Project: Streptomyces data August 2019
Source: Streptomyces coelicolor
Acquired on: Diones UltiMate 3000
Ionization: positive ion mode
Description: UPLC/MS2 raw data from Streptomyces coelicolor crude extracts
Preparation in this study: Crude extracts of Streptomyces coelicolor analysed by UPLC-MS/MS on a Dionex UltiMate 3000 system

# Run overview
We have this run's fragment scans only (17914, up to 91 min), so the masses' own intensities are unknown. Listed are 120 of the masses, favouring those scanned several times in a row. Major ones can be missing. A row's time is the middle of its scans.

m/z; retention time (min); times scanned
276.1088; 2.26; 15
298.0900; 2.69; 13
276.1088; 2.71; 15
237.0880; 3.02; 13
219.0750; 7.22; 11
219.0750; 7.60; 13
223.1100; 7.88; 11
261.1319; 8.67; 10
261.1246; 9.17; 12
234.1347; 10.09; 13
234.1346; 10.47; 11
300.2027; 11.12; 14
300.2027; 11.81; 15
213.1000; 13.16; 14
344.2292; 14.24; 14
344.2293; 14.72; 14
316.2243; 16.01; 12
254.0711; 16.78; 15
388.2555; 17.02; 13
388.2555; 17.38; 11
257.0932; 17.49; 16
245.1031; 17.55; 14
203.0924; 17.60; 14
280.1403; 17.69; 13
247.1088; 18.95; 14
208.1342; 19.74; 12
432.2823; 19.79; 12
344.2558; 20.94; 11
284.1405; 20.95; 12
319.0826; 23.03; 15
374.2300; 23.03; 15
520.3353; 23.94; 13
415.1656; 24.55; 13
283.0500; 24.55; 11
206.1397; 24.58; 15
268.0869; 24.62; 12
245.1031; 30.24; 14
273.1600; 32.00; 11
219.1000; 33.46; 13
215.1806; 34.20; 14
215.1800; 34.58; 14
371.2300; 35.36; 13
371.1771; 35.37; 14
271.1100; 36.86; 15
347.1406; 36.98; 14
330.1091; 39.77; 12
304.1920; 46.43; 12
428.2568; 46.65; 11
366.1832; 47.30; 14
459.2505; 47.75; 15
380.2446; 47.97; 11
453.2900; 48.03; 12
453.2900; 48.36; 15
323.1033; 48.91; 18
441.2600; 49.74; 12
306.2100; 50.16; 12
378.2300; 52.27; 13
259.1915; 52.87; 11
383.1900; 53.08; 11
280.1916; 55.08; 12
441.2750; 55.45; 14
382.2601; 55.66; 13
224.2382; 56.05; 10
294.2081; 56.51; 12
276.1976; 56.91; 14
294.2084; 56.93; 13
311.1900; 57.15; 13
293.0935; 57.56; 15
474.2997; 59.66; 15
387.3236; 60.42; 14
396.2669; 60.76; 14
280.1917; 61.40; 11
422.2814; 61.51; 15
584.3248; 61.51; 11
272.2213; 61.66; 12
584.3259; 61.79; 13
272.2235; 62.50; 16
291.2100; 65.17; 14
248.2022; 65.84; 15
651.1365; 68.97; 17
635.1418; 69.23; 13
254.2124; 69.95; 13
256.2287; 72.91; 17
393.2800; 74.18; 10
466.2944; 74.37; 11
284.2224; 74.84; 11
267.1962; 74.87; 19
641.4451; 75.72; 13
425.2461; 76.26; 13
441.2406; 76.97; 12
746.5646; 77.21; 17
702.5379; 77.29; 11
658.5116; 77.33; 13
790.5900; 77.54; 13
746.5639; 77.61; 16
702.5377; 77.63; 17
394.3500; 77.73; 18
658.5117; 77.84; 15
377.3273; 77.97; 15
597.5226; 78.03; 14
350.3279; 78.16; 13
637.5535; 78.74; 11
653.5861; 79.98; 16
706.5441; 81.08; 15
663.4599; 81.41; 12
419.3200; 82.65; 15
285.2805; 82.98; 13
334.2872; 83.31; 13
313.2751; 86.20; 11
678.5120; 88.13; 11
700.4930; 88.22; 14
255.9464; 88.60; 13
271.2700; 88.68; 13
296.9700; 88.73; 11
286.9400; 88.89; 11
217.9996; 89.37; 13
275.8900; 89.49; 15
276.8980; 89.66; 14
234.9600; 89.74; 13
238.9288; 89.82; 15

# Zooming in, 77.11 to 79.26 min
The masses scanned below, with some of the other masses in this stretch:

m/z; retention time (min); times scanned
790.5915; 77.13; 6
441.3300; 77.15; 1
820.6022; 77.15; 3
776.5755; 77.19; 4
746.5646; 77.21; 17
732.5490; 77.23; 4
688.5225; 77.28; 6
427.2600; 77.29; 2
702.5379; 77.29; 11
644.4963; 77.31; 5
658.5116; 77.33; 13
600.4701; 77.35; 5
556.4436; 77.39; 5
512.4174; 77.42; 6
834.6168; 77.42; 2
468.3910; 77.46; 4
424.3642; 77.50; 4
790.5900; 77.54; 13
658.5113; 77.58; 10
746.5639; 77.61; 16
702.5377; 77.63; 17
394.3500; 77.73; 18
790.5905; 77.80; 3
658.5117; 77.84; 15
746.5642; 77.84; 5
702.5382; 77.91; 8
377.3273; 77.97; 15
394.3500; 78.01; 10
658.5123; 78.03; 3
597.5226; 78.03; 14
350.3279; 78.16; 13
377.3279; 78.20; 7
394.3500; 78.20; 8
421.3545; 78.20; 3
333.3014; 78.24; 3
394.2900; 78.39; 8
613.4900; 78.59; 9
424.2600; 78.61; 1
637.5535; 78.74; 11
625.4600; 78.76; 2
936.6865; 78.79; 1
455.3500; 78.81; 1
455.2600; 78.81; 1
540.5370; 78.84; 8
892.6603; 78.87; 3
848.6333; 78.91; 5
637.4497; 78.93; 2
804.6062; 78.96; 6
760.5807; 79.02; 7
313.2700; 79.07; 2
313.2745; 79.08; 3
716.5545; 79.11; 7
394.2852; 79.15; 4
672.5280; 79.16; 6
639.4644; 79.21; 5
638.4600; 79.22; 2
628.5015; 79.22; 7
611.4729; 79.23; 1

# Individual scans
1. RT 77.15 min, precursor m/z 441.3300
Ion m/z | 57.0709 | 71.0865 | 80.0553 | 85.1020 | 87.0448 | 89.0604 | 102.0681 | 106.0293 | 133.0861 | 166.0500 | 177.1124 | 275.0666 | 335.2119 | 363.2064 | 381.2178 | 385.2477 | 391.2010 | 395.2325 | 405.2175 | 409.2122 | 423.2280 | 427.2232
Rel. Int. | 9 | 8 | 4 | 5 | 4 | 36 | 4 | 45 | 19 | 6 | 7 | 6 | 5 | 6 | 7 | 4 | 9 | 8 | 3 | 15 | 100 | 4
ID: By mass alone: 89.0604 C4H9O2+, 71.0865 C5H11+. Possible markers: 89.0604 (polyethylene glycol unit). No confident formula. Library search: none.

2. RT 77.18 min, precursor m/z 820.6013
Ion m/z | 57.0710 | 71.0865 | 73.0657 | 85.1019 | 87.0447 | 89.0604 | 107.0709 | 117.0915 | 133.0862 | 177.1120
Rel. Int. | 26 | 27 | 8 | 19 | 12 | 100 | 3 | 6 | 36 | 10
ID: Likely formula C40H82O15 ([M+NH4]+, ion C40H86NO15+). Estimated probability 0.88.
Ranked candidates for C40H82O15 [M+NH4]+:
- CCCCCCCCCCCCOCCOCCOCCOCCOCCOCCOCCOCCOCCOCCOCCOCCOCCOCCO 0.42
- something else 0.58
Fragment ions:
- 57.0710 = C4H9+
- 71.0865 = C5H11+
- 73.0657 = C4H9O+
- 85.1019 = C6H13+
- 87.0447 = C4H7O2+
- 89.0604 = C4H9O2+
- 117.0915 = C6H13O2+
- 133.0862 = C6H13O3+

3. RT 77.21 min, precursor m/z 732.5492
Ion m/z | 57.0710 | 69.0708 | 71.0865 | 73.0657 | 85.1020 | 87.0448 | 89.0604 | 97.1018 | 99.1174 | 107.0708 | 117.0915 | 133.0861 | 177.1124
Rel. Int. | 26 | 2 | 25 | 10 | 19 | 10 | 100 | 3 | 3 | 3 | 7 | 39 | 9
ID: [M+NH4]+ of C36H74O13; a weak lead is CCCCCCCCCCCCOCCOCCOCCOCCOCCOCCOCCOCCOCCOCCOCCOCCO or something close to it. Estimated probability 0.56.
Fragment ions:
- 57.0710 = C4H9+
- 71.0865 = C5H11+
- 73.0657 = C4H9O+
- 85.1020 = C6H13+
- 87.0448 = C4H7O2+
- 89.0604 = C4H9O2+
- 117.0915 = C6H13O2+
- 133.0861 = C6H13O3+
- 177.1124 = C8H17O4+

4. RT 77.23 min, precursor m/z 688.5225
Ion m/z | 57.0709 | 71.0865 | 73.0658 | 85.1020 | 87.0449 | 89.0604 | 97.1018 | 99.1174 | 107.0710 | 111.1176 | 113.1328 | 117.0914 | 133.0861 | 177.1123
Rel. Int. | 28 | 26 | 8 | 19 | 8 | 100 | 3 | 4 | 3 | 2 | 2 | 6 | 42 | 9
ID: [M+NH4]+ of C34H70O12; a weak lead is CCCCCCCCCCCCOCCOCCOCCOCCOCCOCCOCCOCCOCCOCCOCCO or something close to it. Estimated probability 0.57. Class: Organooxygen compounds.
Fragment ions:
- 57.0709 = C4H9+
- 71.0865 = C5H11+
- 73.0658 = C4H9O+
- 85.1020 = C6H13+
- 87.0449 = C4H7O2+
- 89.0604 = C4H9O2+
- 117.0914 = C6H13O2+
- 133.0861 = C6H13O3+
- 177.1123 = C8H17O4+

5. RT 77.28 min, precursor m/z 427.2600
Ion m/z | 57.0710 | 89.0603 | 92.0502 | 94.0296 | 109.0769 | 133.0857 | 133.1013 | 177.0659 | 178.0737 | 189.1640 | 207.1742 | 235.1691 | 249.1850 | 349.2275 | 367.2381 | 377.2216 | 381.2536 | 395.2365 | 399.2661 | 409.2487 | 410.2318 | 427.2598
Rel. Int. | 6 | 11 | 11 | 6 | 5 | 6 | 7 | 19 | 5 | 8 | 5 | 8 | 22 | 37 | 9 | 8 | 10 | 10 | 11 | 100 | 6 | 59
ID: Best ion formula, uncertain: C25H35N2O4+. A better scan would help confirm this.

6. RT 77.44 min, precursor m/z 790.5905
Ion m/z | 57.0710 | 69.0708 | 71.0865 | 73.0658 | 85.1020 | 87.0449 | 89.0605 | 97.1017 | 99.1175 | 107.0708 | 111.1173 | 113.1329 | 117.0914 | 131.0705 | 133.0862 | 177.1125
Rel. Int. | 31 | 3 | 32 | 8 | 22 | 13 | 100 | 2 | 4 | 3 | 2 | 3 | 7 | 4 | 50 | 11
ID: Likely formula C39H80O14 ([M+NH4]+, ion C39H84NO14+). Estimated probability 0.90. Class: Organooxygen compounds.
Ranked candidates for C39H80O14 [M+NH4]+:
- CCCCCCCCCCCCCOCCOCCOCCOCCOCCOCCOCCOCCOCCOCCOCCOCCOCCO 0.26
- CC(C)CCCCCCCCCCOCCOCCOCCOCCOCCOCCOCCOCCOCCOCCOCCOCCOCCO 0.05
- something else 0.69
Fragment ions:
- 57.0710 = C4H9+
- 71.0865 = C5H11+
- 73.0658 = C4H9O+
- 85.1020 = C6H13+
- 87.0449 = C4H7O2+
- 89.0605 = C4H9O2+
- 99.1175 = C7H15+
- 117.0914 = C6H13O2+
- 133.0862 = C6H13O3+
- 177.1125 = C8H17O4+

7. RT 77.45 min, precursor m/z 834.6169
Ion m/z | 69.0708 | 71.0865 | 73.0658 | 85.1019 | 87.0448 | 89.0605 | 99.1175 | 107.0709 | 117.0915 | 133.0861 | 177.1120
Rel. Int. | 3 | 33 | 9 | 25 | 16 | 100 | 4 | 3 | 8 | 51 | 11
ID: Likely formula C41H84O15 ([M+NH4]+, ion C41H88NO15+). Estimated probability 0.82. Class: Organooxygen compounds.
Ranked candidates for C41H84O15 [M+NH4]+:
- CCCCCCCCCCCCCOCCOCCOCCOCCOCCOCCOCCOCCOCCOCCOCCOCCOCCOCCO 0.28
- CC(C)CCCCCCCCCCOCCOCCOCCOCCOCCOCCOCCOCCOCCOCCOCCOCCOCCOCCO 0.06
- something else 0.66
Fragment ions:
- 71.0865 = C5H11+
- 73.0658 = C4H9O+
- 85.1019 = C6H13+
- 87.0448 = C4H7O2+
- 89.0605 = C4H9O2+
- 117.0915 = C6H13O2+
- 133.0861 = C6H13O3+

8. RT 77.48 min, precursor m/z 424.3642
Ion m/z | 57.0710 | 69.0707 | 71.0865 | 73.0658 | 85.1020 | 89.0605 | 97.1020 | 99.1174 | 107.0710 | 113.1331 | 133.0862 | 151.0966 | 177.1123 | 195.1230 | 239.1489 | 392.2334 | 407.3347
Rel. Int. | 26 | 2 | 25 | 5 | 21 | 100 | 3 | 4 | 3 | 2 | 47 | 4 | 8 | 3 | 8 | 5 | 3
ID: [M+NH4]+ of C22H46O6; a weak lead is Laureth-5, CCCCCCCCCCCCOCCOCCOCCOCCOCCO or something close to it. Estimated probability 0.69. Class: Organooxygen compounds.
Fragment ions:
- 57.0710 = C4H9+
- 71.0865 = C5H11+
- 73.0658 = C4H9O+
- 85.1020 = C6H13+

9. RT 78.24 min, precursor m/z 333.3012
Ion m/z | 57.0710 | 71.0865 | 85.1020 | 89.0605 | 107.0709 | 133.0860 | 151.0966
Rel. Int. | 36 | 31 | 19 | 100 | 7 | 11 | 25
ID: [M+H]+ of C19H40O4; a weak lead is 2-[2-(2-tridecoxyethoxy)ethoxy]ethanol, CCCCCCCCCCCCCOCCOCCOCCO or something close to it. Estimated probability 0.65. Class: Organooxygen compounds.
Fragment ions:
- 57.0710 = C4H9+
- 71.0865 = C5H11+
- 85.1020 = C6H13+
- 107.0709 = C4H11O3+
- 151.0966 = C6H15O4+ loss of C13H26

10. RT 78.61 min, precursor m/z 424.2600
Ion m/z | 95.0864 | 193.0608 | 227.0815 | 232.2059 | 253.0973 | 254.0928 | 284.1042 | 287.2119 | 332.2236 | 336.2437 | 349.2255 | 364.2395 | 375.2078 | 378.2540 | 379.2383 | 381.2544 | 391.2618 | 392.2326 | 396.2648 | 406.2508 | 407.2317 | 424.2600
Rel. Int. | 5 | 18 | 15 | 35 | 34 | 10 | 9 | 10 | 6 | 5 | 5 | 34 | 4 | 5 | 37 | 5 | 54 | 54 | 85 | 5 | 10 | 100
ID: Precursor loses CO to 396.2648, CH3NO to 379.2383, C2H4O2 to 364.2395. By mass alone: 95.0864 C7H11+. No confident formula. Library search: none.

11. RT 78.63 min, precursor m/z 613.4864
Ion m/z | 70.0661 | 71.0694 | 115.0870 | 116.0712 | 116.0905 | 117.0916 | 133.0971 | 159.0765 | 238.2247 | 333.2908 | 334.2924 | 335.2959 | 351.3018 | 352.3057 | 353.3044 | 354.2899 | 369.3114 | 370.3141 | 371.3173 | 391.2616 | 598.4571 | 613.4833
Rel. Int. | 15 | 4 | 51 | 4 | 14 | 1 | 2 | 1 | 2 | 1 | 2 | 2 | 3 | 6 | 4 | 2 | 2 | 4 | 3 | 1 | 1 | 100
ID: By mass alone: 116.0712 C5H10NO2+, 115.0870 C5H11N2O+, 70.0661 C4H8N+. Possible markers: 70.0661 (proline immonium). No confident formula. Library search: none.

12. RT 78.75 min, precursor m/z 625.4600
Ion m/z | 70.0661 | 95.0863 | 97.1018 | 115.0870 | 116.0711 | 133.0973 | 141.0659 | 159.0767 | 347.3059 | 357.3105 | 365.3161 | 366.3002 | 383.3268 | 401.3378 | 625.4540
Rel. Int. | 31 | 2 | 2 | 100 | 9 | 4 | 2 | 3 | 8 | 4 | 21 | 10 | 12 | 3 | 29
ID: By mass alone: 116.0711 C5H10NO2+, 115.0870 C5H11N2O+, 70.0661 C4H8N+. Possible markers: 70.0661 (proline immonium). No confident formula. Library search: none.

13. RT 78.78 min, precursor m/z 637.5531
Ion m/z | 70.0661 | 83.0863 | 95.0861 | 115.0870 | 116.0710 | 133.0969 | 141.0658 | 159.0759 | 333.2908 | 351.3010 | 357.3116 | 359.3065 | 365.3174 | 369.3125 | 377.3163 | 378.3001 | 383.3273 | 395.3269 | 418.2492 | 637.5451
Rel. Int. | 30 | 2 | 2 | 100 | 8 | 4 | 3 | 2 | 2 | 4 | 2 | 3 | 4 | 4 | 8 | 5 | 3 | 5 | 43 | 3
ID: Likely formula C38H72N2O5 ([M+H]+, ion C38H73N2O5+). Estimated probability 0.99. Class: Carboxylic acids and derivatives.
Ranked candidates for C38H72N2O5 [M+H]+:
- CCCCCCCCC=CC(CCCCCCC(=O)NC(CCCN)C(=O)O)OC(=O)CCCCCCCCCCCCCC 0.17
- CCCCCCC=CCCCCCCCC(=O)OC(CCCCCCCC)CCCCCCCC(=O)NC(CCCN)C(=O)O 0.06
- something else 0.77
Fragment ions:
- 70.0661 = C4H8N+
- 115.0870 = C5H11N2O+
- 116.0710 = C5H10NO2+
- 365.3174 = C22H41N2O2+

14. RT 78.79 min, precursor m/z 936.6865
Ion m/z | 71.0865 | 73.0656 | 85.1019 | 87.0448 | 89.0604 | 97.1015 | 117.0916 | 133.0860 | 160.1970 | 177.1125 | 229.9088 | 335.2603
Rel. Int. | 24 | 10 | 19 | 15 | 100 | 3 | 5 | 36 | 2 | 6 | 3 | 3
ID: [M+NH4]+ of C46H94O17; a weak lead is CCCCCCCCCCCCCCOCCOCCOCCOCCOCCOCCOCCOCCOCCOCCOCCOCCOCCOCCOCCOCCO or something close to it. Estimated probability 0.51. Class: Organooxygen compounds.
Ranked candidates for C46H94O17 [M+NH4]+:
- CCCCCCCCCCCCCCOCCOCCOCCOCCOCCOCCOCCOCCOCCOCCOCCOCCOCCOCCOCCOCCO 0.41
- something else 0.59
Fragment ions:
- 71.0865 = C5H11+
- 73.0656 = C4H9O+
- 85.1019 = C6H13+
- 87.0448 = C4H7O2+
- 89.0604 = C4H9O2+
- 117.0916 = C6H13O2+
- 133.0860 = C6H13O3+
- 177.1125 = C8H17O4+

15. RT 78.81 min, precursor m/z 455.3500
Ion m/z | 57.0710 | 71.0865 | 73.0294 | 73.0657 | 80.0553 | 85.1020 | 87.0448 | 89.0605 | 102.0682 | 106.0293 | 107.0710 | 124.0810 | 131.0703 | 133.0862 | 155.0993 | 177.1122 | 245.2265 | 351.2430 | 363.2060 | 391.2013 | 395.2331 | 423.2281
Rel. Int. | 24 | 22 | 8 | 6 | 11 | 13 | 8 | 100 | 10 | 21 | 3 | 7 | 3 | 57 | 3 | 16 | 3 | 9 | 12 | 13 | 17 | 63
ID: By mass alone: 89.0605 C4H9O2+, 87.0448 C4H7O2+, 85.1020 C6H13+, 73.0657 C4H9O+, 73.0294 C3H5O2+, 71.0865 C5H11+. Possible markers: 89.0605 (polyethylene glycol unit). No confident formula. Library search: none.

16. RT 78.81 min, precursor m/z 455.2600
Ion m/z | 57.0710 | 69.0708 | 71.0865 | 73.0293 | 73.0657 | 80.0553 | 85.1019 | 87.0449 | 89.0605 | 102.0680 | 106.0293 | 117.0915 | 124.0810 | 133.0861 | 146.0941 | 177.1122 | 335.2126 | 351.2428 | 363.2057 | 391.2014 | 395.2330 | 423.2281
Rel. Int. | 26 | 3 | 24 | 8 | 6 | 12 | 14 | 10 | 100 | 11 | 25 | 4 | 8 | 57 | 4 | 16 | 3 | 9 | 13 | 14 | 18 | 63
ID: By mass alone: 89.0605 C4H9O2+, 87.0449 C4H7O2+, 85.1019 C6H13+, 73.0657 C4H9O+, 73.0293 C3H5O2+, 71.0865 C5H11+. Possible markers: 89.0605 (polyethylene glycol unit). No confident formula. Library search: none.

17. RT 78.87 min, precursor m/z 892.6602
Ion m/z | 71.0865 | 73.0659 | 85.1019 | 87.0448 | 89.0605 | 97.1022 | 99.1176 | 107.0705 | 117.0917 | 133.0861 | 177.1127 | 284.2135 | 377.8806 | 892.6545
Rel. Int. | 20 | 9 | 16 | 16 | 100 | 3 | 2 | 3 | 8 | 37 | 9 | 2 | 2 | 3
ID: [M+NH4]+ of C44H90O16; a weak lead is CCCCCCCCCCCCCCOCCOCCOCCOCCOCCOCCOCCOCCOCCOCCOCCOCCOCCOCCOCCO or something close to it. Estimated probability 0.52.
Ranked candidates for C44H90O16 [M+NH4]+:
- CCCCCCCCCCCCCCOCCOCCOCCOCCOCCOCCOCCOCCOCCOCCOCCOCCOCCOCCOCCO 0.33
- something else 0.67
Fragment ions:
- 71.0865 = C5H11+
- 73.0659 = C4H9O+
- 85.1019 = C6H13+
- 87.0448 = C4H7O2+
- 89.0605 = C4H9O2+
- 117.0917 = C6H13O2+
- 133.0861 = C6H13O3+
- 177.1127 = C8H17O4+
- 892.6545 = C44H94NO16+ (precursor)

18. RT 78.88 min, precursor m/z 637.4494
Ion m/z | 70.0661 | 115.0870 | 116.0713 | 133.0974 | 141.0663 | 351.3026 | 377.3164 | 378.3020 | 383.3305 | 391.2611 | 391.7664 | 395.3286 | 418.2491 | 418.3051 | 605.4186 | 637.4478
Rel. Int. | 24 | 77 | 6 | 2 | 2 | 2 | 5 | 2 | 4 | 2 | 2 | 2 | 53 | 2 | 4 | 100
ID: By mass alone: 116.0713 C5H10NO2+, 115.0870 C5H11N2O+, 70.0661 C4H8N+. Possible markers: 70.0661 (proline immonium). No confident formula. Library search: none.

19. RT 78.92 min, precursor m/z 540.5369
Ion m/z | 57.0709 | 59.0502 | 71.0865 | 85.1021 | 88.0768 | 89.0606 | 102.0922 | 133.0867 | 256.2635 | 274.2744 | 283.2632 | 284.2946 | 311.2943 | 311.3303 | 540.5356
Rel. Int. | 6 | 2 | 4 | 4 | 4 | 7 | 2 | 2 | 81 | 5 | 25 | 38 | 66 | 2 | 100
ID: Best ion formula, uncertain: C34H70NO3+. The call may need more than this one scan.

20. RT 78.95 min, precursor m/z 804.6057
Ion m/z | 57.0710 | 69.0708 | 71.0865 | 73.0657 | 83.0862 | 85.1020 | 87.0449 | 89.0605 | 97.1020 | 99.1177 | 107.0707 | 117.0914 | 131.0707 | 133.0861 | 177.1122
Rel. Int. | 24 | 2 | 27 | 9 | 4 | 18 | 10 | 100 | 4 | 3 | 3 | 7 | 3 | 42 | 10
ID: [M+NH4]+ of C40H82O14; a weak lead is CCCCCCCCCCCCCCOCCOCCOCCOCCOCCOCCOCCOCCOCCOCCOCCOCCOCCO or something close to it. Estimated probability 0.52. Class: Organooxygen compounds.
Fragment ions:
- 57.0710 = C4H9+
- 71.0865 = C5H11+
- 73.0657 = C4H9O+
- 85.1020 = C6H13+
- 87.0449 = C4H7O2+
- 89.0605 = C4H9O2+
- 97.1020 = C7H13+
- 117.0914 = C6H13O2+
- 133.0861 = C6H13O3+
- 177.1122 = C8H17O4+

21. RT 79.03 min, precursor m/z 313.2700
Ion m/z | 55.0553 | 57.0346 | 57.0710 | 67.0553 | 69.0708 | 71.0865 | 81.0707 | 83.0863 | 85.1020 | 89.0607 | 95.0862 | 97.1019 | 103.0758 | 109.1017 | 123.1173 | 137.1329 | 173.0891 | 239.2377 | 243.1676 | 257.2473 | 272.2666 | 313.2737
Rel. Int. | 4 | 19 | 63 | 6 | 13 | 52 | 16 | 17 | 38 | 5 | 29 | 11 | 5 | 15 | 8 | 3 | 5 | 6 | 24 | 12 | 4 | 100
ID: By mass alone: 109.1017 C8H13+, 103.0758 C5H11O2+, 97.1019 C7H13+, 95.0862 C7H11+, 89.0607 C4H9O2+, 85.1020 C6H13+, 83.0863 C6H11+, 81.0707 C6H9+, 71.0865 C5H11+, 69.0708 C5H9+. No confident formula. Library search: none.

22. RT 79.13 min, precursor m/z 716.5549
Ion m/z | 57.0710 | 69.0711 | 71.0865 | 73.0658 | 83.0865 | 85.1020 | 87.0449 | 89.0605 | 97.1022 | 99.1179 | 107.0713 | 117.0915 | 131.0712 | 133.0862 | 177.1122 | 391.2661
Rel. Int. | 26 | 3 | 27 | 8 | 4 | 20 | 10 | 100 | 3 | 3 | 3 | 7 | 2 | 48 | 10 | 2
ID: [M+NH4]+ of C36H74O12; a weak lead is CCCCCCCCCCCCCCOCCOCCOCCOCCOCCOCCOCCOCCOCCOCCOCCO or something close to it. Estimated probability 0.57. Class: Organooxygen compounds.
Fragment ions:
- 57.0710 = C4H9+
- 71.0865 = C5H11+
- 73.0658 = C4H9O+
- 85.1020 = C6H13+
- 87.0449 = C4H7O2+
- 89.0605 = C4H9O2+
- 117.0915 = C6H13O2+
- 133.0862 = C6H13O3+
- 177.1122 = C8H17O4+

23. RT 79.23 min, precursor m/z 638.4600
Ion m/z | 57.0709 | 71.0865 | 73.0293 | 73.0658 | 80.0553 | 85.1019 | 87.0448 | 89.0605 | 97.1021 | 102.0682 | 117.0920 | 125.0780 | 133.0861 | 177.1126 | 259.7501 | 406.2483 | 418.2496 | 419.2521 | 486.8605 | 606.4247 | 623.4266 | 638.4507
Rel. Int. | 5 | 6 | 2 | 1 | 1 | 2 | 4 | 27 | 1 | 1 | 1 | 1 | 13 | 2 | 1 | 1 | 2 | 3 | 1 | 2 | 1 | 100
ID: By mass alone: 89.0605 C4H9O2+, 87.0448 C4H7O2+, 85.1019 C6H13+, 73.0658 C4H9O+, 73.0293 C3H5O2+, 71.0865 C5H11+. Possible markers: 89.0605 (polyethylene glycol unit). No confident formula. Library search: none.

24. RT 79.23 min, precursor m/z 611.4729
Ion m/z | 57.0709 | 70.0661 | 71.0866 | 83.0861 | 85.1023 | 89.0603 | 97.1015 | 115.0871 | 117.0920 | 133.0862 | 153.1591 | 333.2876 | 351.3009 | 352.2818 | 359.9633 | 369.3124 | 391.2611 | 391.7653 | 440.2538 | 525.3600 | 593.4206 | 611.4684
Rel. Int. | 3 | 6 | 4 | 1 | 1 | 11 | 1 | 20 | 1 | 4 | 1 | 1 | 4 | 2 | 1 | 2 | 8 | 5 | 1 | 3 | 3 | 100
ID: By mass alone: 133.0862 C6H13O3+, 115.0871 C5H11N2O+, 89.0603 C4H9O2+. Possible markers: 133.0862 (polyethylene glycol unit), 89.0603 (polyethylene glycol unit). No confident formula. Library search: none.

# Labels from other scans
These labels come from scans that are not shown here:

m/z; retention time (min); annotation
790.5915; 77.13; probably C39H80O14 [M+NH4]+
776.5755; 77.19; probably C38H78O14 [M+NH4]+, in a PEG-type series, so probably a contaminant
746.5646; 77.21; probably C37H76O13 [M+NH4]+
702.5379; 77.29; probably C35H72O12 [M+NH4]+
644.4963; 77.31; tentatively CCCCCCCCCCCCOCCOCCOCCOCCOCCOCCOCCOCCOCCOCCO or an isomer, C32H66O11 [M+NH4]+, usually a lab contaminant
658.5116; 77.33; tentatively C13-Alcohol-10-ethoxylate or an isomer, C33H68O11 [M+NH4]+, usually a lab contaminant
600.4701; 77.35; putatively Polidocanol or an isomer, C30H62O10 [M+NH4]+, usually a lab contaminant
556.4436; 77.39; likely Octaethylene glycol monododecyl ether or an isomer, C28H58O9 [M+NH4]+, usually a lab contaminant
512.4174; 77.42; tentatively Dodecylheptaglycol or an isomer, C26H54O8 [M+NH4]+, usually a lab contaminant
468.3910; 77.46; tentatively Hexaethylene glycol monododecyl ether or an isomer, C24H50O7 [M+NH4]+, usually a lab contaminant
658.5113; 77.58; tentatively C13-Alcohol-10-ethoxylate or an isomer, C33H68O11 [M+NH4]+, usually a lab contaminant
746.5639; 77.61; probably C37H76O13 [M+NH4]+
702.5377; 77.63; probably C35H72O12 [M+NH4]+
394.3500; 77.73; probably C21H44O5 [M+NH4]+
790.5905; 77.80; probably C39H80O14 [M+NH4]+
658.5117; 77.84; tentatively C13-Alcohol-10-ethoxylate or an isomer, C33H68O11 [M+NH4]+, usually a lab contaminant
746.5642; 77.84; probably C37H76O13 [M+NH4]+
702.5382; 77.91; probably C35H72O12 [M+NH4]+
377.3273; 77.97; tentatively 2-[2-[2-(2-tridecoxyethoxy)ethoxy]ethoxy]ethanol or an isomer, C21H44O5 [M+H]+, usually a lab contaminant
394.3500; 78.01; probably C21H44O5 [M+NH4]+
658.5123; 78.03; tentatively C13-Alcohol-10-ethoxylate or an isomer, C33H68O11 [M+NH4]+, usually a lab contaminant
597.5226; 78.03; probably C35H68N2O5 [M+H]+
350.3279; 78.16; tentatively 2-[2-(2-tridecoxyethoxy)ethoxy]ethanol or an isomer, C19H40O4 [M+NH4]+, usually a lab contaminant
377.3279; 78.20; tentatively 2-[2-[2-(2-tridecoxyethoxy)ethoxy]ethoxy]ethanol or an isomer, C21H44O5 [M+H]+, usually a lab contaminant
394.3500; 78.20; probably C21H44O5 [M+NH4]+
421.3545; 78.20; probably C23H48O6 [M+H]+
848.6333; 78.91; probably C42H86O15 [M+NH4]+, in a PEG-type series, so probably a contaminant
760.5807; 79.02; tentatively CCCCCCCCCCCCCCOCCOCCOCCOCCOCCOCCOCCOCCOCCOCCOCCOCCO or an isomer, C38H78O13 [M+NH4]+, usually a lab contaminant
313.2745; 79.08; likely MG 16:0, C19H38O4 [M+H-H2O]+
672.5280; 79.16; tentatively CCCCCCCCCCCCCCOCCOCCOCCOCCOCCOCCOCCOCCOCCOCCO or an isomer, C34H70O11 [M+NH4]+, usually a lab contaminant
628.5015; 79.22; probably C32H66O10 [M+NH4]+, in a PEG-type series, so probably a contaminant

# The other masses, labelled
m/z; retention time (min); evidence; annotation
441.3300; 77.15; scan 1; unknown
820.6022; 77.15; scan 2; probably C40H82O15 [M+NH4]+, in a PEG-type series, so probably a contaminant
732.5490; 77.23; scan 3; tentatively CCCCCCCCCCCCOCCOCCOCCOCCOCCOCCOCCOCCOCCOCCOCCOCCO or an isomer, C36H74O13 [M+NH4]+, usually a lab contaminant
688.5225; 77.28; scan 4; tentatively CCCCCCCCCCCCOCCOCCOCCOCCOCCOCCOCCOCCOCCOCCOCCO or an isomer, C34H70O12 [M+NH4]+, usually a lab contaminant
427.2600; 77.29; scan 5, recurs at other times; tentatively C25H35N2O4+ (perhaps background, or a peak's tail)
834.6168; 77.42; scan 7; probably C41H84O15 [M+NH4]+
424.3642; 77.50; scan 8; tentatively Laureth-5 or an isomer, C22H46O6 [M+NH4]+, usually a lab contaminant
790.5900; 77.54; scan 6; probably C39H80O14 [M+NH4]+
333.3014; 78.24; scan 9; tentatively 2-[2-(2-tridecoxyethoxy)ethoxy]ethanol or an isomer, C19H40O4 [M+H]+, usually a lab contaminant
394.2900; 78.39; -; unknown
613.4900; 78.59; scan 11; unknown
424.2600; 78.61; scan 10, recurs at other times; unknown (perhaps background, or a peak's tail)
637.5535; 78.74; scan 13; probably C38H72N2O5 [M+H]+
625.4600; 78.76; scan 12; unknown
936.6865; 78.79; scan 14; tentatively CCCCCCCCCCCCCCOCCOCCOCCOCCOCCOCCOCCOCCOCCOCCOCCOCCOCCOCCOCCOCCO or an isomer, C46H94O17 [M+NH4]+, usually a lab contaminant
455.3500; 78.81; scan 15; unknown
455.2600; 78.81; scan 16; unknown
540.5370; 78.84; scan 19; tentatively C34H70NO3+
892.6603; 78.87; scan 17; tentatively CCCCCCCCCCCCCCOCCOCCOCCOCCOCCOCCOCCOCCOCCOCCOCCOCCOCCOCCOCCO or an isomer, C44H90O16 [M+NH4]+, usually a lab contaminant
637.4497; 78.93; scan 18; unknown
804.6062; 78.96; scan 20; tentatively CCCCCCCCCCCCCCOCCOCCOCCOCCOCCOCCOCCOCCOCCOCCOCCOCCOCCO or an isomer, C40H82O14 [M+NH4]+, usually a lab contaminant
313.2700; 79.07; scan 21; unknown
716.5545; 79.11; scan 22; tentatively CCCCCCCCCCCCCCOCCOCCOCCOCCOCCOCCOCCOCCOCCOCCOCCO or an isomer, C36H74O12 [M+NH4]+, usually a lab contaminant
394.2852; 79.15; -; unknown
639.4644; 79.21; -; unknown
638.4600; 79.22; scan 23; unknown
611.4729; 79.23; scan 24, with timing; probably [M+H]+ of the molecule that gives 628.5015 (C32H66O10), in a PEG-type series, so probably a contaminant

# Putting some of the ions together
- At 79.22 min, 2 masses probably come from one molecule, C32H66O10, in a PEG-type series, so probably a contaminant: 628.5015 [M+NH4]+ and 611.4729 [M+H]+.